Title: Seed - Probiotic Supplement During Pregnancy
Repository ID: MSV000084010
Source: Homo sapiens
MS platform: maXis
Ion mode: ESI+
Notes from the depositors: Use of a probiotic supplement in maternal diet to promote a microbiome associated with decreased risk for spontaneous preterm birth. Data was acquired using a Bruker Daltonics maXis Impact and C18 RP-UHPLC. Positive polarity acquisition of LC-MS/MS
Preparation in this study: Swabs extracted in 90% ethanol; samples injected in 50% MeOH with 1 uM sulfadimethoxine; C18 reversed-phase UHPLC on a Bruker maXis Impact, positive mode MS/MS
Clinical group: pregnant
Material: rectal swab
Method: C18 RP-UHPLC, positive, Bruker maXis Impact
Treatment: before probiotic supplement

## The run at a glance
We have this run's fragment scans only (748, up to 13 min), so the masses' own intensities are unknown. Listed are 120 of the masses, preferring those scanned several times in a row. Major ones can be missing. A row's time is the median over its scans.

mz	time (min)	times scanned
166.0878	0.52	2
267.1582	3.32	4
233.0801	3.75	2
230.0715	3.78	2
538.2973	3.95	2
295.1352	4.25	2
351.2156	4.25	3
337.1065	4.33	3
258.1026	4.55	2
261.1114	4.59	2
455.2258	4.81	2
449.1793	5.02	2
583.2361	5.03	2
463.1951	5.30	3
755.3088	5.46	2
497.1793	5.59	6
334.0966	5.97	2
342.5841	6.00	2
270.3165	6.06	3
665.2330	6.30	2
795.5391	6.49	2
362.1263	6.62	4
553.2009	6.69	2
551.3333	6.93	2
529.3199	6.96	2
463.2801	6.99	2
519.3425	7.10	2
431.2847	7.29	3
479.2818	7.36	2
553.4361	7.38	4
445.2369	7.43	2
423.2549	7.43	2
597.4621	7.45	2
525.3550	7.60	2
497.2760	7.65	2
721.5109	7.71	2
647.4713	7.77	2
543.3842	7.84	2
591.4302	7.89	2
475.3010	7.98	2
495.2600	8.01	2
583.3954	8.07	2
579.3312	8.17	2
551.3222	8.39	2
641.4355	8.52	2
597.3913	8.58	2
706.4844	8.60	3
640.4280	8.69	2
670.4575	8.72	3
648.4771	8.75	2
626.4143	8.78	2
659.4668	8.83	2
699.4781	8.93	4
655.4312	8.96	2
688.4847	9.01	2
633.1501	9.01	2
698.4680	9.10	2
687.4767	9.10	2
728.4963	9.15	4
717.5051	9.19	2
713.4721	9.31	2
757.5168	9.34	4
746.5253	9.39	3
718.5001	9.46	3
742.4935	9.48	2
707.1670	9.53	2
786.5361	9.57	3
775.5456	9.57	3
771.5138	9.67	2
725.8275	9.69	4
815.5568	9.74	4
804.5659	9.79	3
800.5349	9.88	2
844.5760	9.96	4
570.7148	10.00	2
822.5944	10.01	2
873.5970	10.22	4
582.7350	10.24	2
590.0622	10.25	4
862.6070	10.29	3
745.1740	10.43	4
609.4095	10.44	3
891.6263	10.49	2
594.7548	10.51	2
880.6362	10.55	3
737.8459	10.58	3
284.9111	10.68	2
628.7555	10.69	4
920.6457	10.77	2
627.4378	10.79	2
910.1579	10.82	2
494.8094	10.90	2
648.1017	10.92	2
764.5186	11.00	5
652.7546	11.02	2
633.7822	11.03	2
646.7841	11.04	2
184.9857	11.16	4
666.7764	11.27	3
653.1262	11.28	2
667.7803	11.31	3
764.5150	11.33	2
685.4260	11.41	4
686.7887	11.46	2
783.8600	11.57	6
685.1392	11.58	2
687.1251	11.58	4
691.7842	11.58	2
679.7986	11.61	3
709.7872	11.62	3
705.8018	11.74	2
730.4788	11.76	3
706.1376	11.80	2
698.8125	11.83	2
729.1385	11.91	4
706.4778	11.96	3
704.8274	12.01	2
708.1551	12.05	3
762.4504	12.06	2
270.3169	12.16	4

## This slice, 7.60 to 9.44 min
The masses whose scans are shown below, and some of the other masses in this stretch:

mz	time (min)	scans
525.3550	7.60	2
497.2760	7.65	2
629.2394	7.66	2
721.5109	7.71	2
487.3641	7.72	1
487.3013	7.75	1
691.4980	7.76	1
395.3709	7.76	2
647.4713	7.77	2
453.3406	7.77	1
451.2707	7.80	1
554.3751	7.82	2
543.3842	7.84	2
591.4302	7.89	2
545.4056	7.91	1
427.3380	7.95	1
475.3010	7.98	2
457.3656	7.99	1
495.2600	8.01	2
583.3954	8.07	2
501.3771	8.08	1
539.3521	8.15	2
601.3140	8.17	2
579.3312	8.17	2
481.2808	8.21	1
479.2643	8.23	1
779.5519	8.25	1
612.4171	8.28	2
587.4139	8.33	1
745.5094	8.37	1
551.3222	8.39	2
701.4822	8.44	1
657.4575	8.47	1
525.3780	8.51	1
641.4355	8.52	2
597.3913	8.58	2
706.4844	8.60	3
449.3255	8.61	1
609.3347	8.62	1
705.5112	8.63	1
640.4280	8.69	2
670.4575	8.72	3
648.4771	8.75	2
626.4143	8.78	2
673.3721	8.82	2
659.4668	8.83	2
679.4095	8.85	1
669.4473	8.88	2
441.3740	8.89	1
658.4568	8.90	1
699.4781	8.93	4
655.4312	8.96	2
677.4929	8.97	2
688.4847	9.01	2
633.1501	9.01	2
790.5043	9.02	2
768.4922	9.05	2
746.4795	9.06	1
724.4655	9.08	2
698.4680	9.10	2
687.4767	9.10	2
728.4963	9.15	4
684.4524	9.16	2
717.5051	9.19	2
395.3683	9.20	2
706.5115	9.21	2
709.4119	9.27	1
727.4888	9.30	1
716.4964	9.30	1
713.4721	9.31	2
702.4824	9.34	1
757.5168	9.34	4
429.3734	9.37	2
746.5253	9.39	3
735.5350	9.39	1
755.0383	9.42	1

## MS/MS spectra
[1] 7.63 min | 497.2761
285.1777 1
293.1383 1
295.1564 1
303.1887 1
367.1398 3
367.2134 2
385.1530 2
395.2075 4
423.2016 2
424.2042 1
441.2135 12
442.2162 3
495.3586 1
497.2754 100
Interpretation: Ion C28H43NaO4P+, likely [M+Na]+ of C28H43O4P; structure open. Another ion of the same compound would help confirm this.
Fragment ions: 497.2754: C28H43NaO4P+ precursor; 441.2135: C24H35NaO4P+; 423.2016: C24H33NaO3P+; 385.1530: C20H27NaO4P+; 367.1398: C20H25NaO3P+

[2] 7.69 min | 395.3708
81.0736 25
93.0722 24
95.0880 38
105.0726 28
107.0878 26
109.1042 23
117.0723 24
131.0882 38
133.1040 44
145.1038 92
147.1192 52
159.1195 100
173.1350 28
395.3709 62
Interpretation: No confident formula. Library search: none.

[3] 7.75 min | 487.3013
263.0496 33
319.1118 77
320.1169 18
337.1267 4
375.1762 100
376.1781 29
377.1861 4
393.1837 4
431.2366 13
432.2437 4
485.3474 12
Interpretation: Tentatively CC(C)(C)c1cc2c(c(C(C)(C)C)c1)OP(=O)(O)Oc1c(cc(C(C)(C)C)cc1C(C)(C)C)C2 (C29H43O4P, [M+H]+). Likely class: Organic phosphoric acids and derivatives.
Fragment ions: 431.2366: C25H36O4P+; 377.1861: C21H30O4P+; 375.1762: C21H28O4P+; 319.1118: C17H20O4P+
Chance of each structure for C29H43O4P [M+H]+: 0.58 CC(C)(C)c1cc2c(c(C(C)(C)C)c1)OP(=O)(O)Oc1c(cc(C(C)(C)C)cc1C(C)(C)C)C2; 0.42 none of these

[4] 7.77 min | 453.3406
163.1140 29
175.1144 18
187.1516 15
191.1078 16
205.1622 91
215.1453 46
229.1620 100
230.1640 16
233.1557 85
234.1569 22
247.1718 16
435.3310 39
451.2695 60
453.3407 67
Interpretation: The ion is C30H45O3+. A better scan would help confirm this. Much of the strong signal is not assigned to this ion.

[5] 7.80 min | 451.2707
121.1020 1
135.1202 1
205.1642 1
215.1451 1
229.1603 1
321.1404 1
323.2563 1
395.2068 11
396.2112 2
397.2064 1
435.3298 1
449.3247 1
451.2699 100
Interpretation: Tentatively Laserpitin, CC=C(C)C(=O)OC1CC(C)(O)C(=O)C(OC(=O)C(C)=CC)C2(C)CCC(O)(C(C)C)C12 (C25H38O7, [M+H]+). A better scan would help confirm this.
Fragment ions: 451.2699: C25H39O7+ precursor; 395.2068: C21H31O7+; 323.2563: C20H35O3+; 229.1603: C16H21O+; 215.1451: C15H19O+; 121.1020: C9H13+
Chance of each structure for C25H38O7 [M+H]+: 0.58 Laserpitin, CC=C(C)C(=O)OC1CC(C)(O)C(=O)C(OC(=O)C(C)=CC)C2(C)CCC(O)(C(C)C)C12; 0.42 none of these

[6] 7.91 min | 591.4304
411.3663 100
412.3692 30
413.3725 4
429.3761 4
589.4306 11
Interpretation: Best ion formula, uncertain: C35H59O7+. A better scan would help confirm this.
Fragment ions: 411.3663: C29H47O+
Chance of each structure for C35H58O7 [M+H]+: 0.24 CCC(CCC(C)C1CCC2C3C(=O)C=C4CC(OC5OC(CO)C(O)C(O)C5O)CCC4(C)C3CCC12C)C(C)C; 0.76 none of these

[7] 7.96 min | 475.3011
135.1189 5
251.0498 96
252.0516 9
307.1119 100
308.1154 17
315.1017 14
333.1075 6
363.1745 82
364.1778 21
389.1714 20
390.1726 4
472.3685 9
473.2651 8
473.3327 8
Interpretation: Ion C28H44O4P+, likely [M+H]+ of C28H43O4P; structure open. Likely class: Organic phosphoric acids and derivatives.
Fragment ions: 363.1745: C20H28O4P+; 307.1119: C16H20O4P+; 135.1189: C10H15+

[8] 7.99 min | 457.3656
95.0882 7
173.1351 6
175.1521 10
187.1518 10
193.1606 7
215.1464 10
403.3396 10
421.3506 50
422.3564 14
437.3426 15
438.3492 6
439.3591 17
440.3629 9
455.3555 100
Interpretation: Tentative formulas, best first: C30H49O3+, score 0.28. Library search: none.

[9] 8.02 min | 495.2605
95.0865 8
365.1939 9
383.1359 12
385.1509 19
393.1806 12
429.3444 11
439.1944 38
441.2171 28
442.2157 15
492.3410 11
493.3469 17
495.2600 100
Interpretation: Losses from the precursor: C4H8 to 439.1944. By mass alone: 95.0865 C7H11+. Tentative formulas, best first: C26H39O9+, score 0.26. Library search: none.

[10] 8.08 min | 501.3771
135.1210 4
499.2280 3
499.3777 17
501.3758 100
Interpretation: Best ion formula, uncertain: C28H53O7+. Another ion of the same compound would help confirm this.

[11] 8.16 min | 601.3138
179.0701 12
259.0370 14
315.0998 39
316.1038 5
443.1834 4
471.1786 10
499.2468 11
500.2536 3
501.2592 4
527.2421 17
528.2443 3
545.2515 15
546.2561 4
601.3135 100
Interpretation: Ion C28H51NaO10P+, likely [M+Na]+ of C28H51O10P; structure open. A better scan would help confirm this.
Fragment ions: 601.3135: C28H51NaO10P+ precursor; 545.2515: C24H43NaO10P+; 527.2421: C24H41NaO9P+; 471.1786: C20H33NaO9P+; 443.1834: C19H33NaO8P+

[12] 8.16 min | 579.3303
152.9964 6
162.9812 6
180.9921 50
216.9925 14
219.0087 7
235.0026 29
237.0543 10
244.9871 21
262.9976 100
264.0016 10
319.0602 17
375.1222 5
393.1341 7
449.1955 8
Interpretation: Elutes with scan 11, and together they fit one molecule, C28H51O10P, as [M+Na]+ there and [M+H]+ here. The ion is then C28H52O10P+.

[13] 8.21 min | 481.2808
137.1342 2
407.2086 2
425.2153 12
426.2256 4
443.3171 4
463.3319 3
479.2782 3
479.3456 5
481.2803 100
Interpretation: Best ion formula, uncertain: C32H37N2O2+. A better scan would help confirm this.

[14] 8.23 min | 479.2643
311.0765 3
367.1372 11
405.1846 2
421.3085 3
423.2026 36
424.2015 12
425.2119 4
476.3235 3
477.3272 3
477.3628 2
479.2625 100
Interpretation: Ion C24H40NaO8+, likely [M+Na]+ of C24H40O8; structure open. A better scan would help confirm this.
Fragment ions: 479.2625: C24H40NaO8+ precursor; 425.2119: C20H34NaO8+; 423.2026: C20H32NaO8+; 405.1846: C20H30NaO7+; 367.1372: C16H24NaO8+; 311.0765: C12H16NaO8+
Chance of each structure for C24H40O8 [M+Na]+: 0.34 CC(C)(C)OC(=O)CCOCCOCCOCCOCCOCCOCc1ccccc1; 0.66 none of these

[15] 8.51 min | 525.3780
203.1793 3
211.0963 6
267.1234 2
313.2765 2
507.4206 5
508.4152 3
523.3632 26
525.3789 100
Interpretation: The ion is C28H54NaO7+. A better scan would help confirm this.

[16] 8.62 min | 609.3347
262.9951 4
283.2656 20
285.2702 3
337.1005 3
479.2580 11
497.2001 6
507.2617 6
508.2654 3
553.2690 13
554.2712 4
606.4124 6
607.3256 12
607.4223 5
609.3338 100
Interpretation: Reads as siloxane background ion. A better scan would help confirm this.

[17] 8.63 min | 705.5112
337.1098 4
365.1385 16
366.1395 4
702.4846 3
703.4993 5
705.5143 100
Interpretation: Tentative formulas, best first: C45H69O6+, score 0.09. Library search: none.

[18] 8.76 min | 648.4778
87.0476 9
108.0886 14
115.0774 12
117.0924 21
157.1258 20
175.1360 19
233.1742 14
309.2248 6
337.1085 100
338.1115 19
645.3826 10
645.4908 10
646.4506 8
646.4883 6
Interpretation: By mass alone: 115.0774 C6H11O2+. No confident formula. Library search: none.

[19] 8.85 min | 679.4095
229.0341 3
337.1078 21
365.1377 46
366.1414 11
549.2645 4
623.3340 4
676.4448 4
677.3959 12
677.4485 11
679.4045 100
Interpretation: Tentative formulas, best first: C37H59O11+, score 0.16. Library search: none.

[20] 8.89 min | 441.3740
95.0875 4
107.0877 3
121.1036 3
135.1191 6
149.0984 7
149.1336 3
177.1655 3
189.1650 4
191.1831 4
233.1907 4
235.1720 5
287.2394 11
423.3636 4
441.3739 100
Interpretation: [M+H]+ of C30H48O2, probably 11-oxo-alpha-amyrin, CC1CCC2(C)CCC3(C)C(=CC(=O)C4C5(C)CCC(O)C(C)(C)C5CCC43C)C2C1C.
Fragment ions: 441.3739: C30H49O2+ precursor; 423.3636: C30H47O+; 287.2394: C20H31O+; 235.1720: C15H23O2+; 233.1907: C16H25O+; 189.1650: C14H21+; 177.1655: C13H21+; 149.1336: C11H17+; 95.0875: C7H11+
Chance of each structure for C30H48O2 [M+H]+: 0.72 11-oxo-alpha-amyrin, CC1CCC2(C)CCC3(C)C(=CC(=O)C4C5(C)CCC(O)C(C)(C)C5CCC43C)C2C1C; 0.16 11-oxo-beta-amyrin, CC1(C)CCC2(C)CCC3(C)C(=CC(=O)C4C5(C)CCC(O)C(C)(C)C5CCC43C)C2C1; 0.12 none of these

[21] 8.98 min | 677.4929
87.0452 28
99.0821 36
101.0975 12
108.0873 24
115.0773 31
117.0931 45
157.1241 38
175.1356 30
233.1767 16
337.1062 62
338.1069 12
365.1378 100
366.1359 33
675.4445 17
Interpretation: By mass alone: 157.1241 C9H17O2+, 117.0931 C6H13O2+, 115.0773 C6H11O2+, 87.0452 C4H7O2+. No confident formula. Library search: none.

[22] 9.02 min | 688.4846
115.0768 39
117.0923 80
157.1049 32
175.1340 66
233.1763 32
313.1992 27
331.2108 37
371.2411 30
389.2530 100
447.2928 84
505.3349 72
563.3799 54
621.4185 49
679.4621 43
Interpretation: Tentative formulas, best first: C40H66NO8+, score 0.09. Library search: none.

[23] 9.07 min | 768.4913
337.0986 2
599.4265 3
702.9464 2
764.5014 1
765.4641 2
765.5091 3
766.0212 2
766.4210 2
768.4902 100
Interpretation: Best ion formula, uncertain: C41H70NO12+.

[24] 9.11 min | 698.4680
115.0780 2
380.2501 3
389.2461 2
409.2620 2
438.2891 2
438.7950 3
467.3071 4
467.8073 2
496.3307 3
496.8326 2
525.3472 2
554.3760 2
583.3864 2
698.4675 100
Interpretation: No confident formula. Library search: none.

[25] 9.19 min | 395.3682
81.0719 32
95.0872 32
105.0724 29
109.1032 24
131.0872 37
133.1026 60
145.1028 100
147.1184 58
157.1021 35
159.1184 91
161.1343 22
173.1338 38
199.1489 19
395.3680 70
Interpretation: Best ion formula, uncertain: C29H47+. Likely class: Steroids and steroid derivatives.
Fragment ions: 395.3680: C29H47+ precursor; 199.1489: C15H19+; 173.1338: C13H17+; 161.1343: C12H17+; 159.1184: C12H15+; 157.1021: C12H13+; 147.1184: C11H15+; 145.1028: C11H13+; 133.1026: C10H13+; 131.0872: C10H11+; 109.1032: C8H13+; 95.0872: C7H11+; 81.0719: C6H9+
Chance of each structure: 0.19 Ikshusterol, CCC(CCC(C)C1CCC2C3C(O)C=C4CC(O)CCC4(C)C3CCC12C)C(C)C as [M+H-2H2O]+; 0.04 Stigmast-4-ene-3,6-diol, CCC(CCC(C)C1CCC2C3CC(O)C4=CC(O)CCC4(C)C3CCC12C)C(C)C as [M+H-2H2O]+; 0.04 CCC(CCC(C)C1CCC2C3C=CC4=CC=CCC4(C)C3CCC12C)C(C)C as [M+H]+; 0.73 none of these

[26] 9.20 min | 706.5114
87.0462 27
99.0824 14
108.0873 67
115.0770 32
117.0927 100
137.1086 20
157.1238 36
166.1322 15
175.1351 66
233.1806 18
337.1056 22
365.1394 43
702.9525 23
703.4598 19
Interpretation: By mass alone: 137.1086 C8H13N2+, 99.0824 C6H11O+. No confident formula. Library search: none.

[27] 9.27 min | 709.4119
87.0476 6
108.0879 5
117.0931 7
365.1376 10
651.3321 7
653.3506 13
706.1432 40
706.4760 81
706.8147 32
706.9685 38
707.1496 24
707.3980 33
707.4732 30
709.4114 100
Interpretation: Losses from the precursor: C4H8 to 653.3506. By mass alone: 117.0931 C6H13O2+. No confident formula. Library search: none.

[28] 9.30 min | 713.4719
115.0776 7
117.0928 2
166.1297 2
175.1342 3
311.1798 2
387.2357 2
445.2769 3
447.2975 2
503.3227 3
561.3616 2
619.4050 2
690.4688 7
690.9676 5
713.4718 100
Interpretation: By mass alone: 117.0928 C6H13O2+. No confident formula. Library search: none.

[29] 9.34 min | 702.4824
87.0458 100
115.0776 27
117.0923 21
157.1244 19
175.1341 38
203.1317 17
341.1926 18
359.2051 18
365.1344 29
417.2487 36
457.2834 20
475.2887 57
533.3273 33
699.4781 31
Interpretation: By mass alone: 157.1244 C9H17O2+, 87.0458 C4H7O2+. No confident formula. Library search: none.

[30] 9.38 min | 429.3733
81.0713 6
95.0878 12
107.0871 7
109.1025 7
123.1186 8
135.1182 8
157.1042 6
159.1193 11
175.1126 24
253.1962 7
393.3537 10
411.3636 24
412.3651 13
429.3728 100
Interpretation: Tentatively CCC(CCC(C)C1CCC2C3C(=O)C=C4CC(O)CCC4(C)C3CCC12C)C(C)C or a related isomer (C29H48O2, [M+H]+). Likely class: Steroids and steroid derivatives.
Fragment ions: 429.3728: C29H49O2+ precursor; 411.3636: C29H47O+; 393.3537: C29H45+; 175.1126: C12H15O+; 135.1182: C10H15+; 123.1186: C9H15+; 109.1025: C8H13+; 107.0871: C8H11+; 81.0713: C6H9+
Chance of each structure for C29H48O2 [M+H]+: 0.24 CCC(CCC(C)C1CCC2C3C(=O)C=C4CC(O)CCC4(C)C3CCC12C)C(C)C; 0.10 6alpha-hydroxystigmast-4-en-3-one, CCC(CCC(C)C1CCC2C3CC(O)C4=CC(=O)CCC4(C)C3CCC12C)C(C)C; 0.05 CCC(CCC(C)C1CCC2C3C(C=O)=C4CC(O)CCC4(C)C3CCC12C)C(C)C; 0.61 none of these

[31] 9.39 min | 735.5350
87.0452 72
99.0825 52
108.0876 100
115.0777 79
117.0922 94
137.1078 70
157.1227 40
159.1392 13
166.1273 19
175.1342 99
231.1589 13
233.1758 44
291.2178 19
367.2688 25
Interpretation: By mass alone: 99.0825 C6H11O+, 87.0452 C4H7O2+. No confident formula. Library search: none.

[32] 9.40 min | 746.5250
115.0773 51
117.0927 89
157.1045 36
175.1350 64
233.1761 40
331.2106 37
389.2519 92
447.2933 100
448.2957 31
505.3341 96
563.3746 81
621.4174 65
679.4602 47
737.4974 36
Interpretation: By mass alone: 115.0773 C6H11O2+. No confident formula. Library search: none.

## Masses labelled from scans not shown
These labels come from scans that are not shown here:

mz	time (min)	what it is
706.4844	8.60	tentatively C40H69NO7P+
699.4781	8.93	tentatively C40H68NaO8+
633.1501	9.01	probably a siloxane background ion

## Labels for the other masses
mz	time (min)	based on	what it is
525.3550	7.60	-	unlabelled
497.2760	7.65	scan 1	probably C28H43O4P [M+Na]+
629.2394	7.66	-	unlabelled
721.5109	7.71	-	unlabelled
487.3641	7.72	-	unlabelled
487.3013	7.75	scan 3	tentatively CC(C)(C)c1cc2c(c(C(C)(C)C)c1)OP(=O)(O)Oc1c(cc(C(C)(C)C)cc1C(C)(C)C)C2, C29H43O4P [M+H]+, usually a lab contaminant
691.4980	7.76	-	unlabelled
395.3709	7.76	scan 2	unlabelled
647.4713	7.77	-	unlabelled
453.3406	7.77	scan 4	probably C30H45O3+ (the spectrum may be mixed)
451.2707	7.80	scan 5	tentatively Laserpitin, C25H38O7 [M+H]+
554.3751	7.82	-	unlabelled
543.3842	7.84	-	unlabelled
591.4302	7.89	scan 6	tentatively C35H59O7+
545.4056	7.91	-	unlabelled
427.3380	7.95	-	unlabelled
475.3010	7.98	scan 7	probably C28H43O4P [M+H]+
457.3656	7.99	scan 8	unlabelled
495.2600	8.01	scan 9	unlabelled
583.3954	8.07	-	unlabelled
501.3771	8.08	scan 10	tentatively C28H53O7+
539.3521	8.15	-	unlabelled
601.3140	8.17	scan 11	probably C28H51O10P [M+Na]+
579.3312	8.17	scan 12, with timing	probably [M+H]+ of the molecule that gives 601.3140 (C28H51O10P)
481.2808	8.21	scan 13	tentatively C32H37N2O2+
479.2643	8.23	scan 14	probably C24H40O8 [M+Na]+
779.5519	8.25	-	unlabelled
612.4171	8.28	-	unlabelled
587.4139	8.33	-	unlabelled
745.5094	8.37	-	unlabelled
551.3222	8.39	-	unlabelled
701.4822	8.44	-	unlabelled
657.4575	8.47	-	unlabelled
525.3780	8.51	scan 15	probably C28H54NaO7+
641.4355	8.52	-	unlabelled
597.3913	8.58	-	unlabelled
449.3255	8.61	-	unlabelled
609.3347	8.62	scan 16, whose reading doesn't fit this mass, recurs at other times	unlabelled (perhaps background, or a peak's tail)
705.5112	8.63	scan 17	unlabelled
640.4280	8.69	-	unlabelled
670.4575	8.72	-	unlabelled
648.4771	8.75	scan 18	unlabelled
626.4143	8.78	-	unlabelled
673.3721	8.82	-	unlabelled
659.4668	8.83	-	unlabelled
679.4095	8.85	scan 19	unlabelled
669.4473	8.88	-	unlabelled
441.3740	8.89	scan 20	likely 11-oxo-alpha-amyrin, C30H48O2 [M+H]+
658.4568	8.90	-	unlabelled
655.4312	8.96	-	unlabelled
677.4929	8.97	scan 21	unlabelled
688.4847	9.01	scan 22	unlabelled
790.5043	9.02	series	probably a PEG-type polymer or detergent, in a series 44.026 Da apart in neutral mass
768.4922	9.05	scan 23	tentatively C41H70NO12+, in a PEG-type series, so probably a contaminant
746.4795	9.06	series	probably a PEG-type polymer or detergent, in a series 44.026 Da apart in neutral mass
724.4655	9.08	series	probably a PEG-type polymer or detergent, in a series 44.026 Da apart in neutral mass
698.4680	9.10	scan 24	unlabelled
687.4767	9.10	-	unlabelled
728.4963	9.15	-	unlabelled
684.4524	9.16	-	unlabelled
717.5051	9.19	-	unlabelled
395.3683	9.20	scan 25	tentatively C29H47+
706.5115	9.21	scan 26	unlabelled
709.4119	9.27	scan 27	unlabelled
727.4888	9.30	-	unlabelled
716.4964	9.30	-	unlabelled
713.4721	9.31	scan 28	unlabelled
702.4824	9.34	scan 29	unlabelled
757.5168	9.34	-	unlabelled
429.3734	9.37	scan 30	tentatively CCC(CCC(C)C1CCC2C3C(=O)C=C4CC(O)CCC4(C)C3CCC12C)C(C)C or an isomer, C29H48O2 [M+H]+
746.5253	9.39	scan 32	unlabelled
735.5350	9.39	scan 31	unlabelled
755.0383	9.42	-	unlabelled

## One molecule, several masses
- At 8.17 min, 2 masses probably come from one molecule, C28H51O10P: 601.3140 [M+Na]+ and 579.3312 [M+H]+.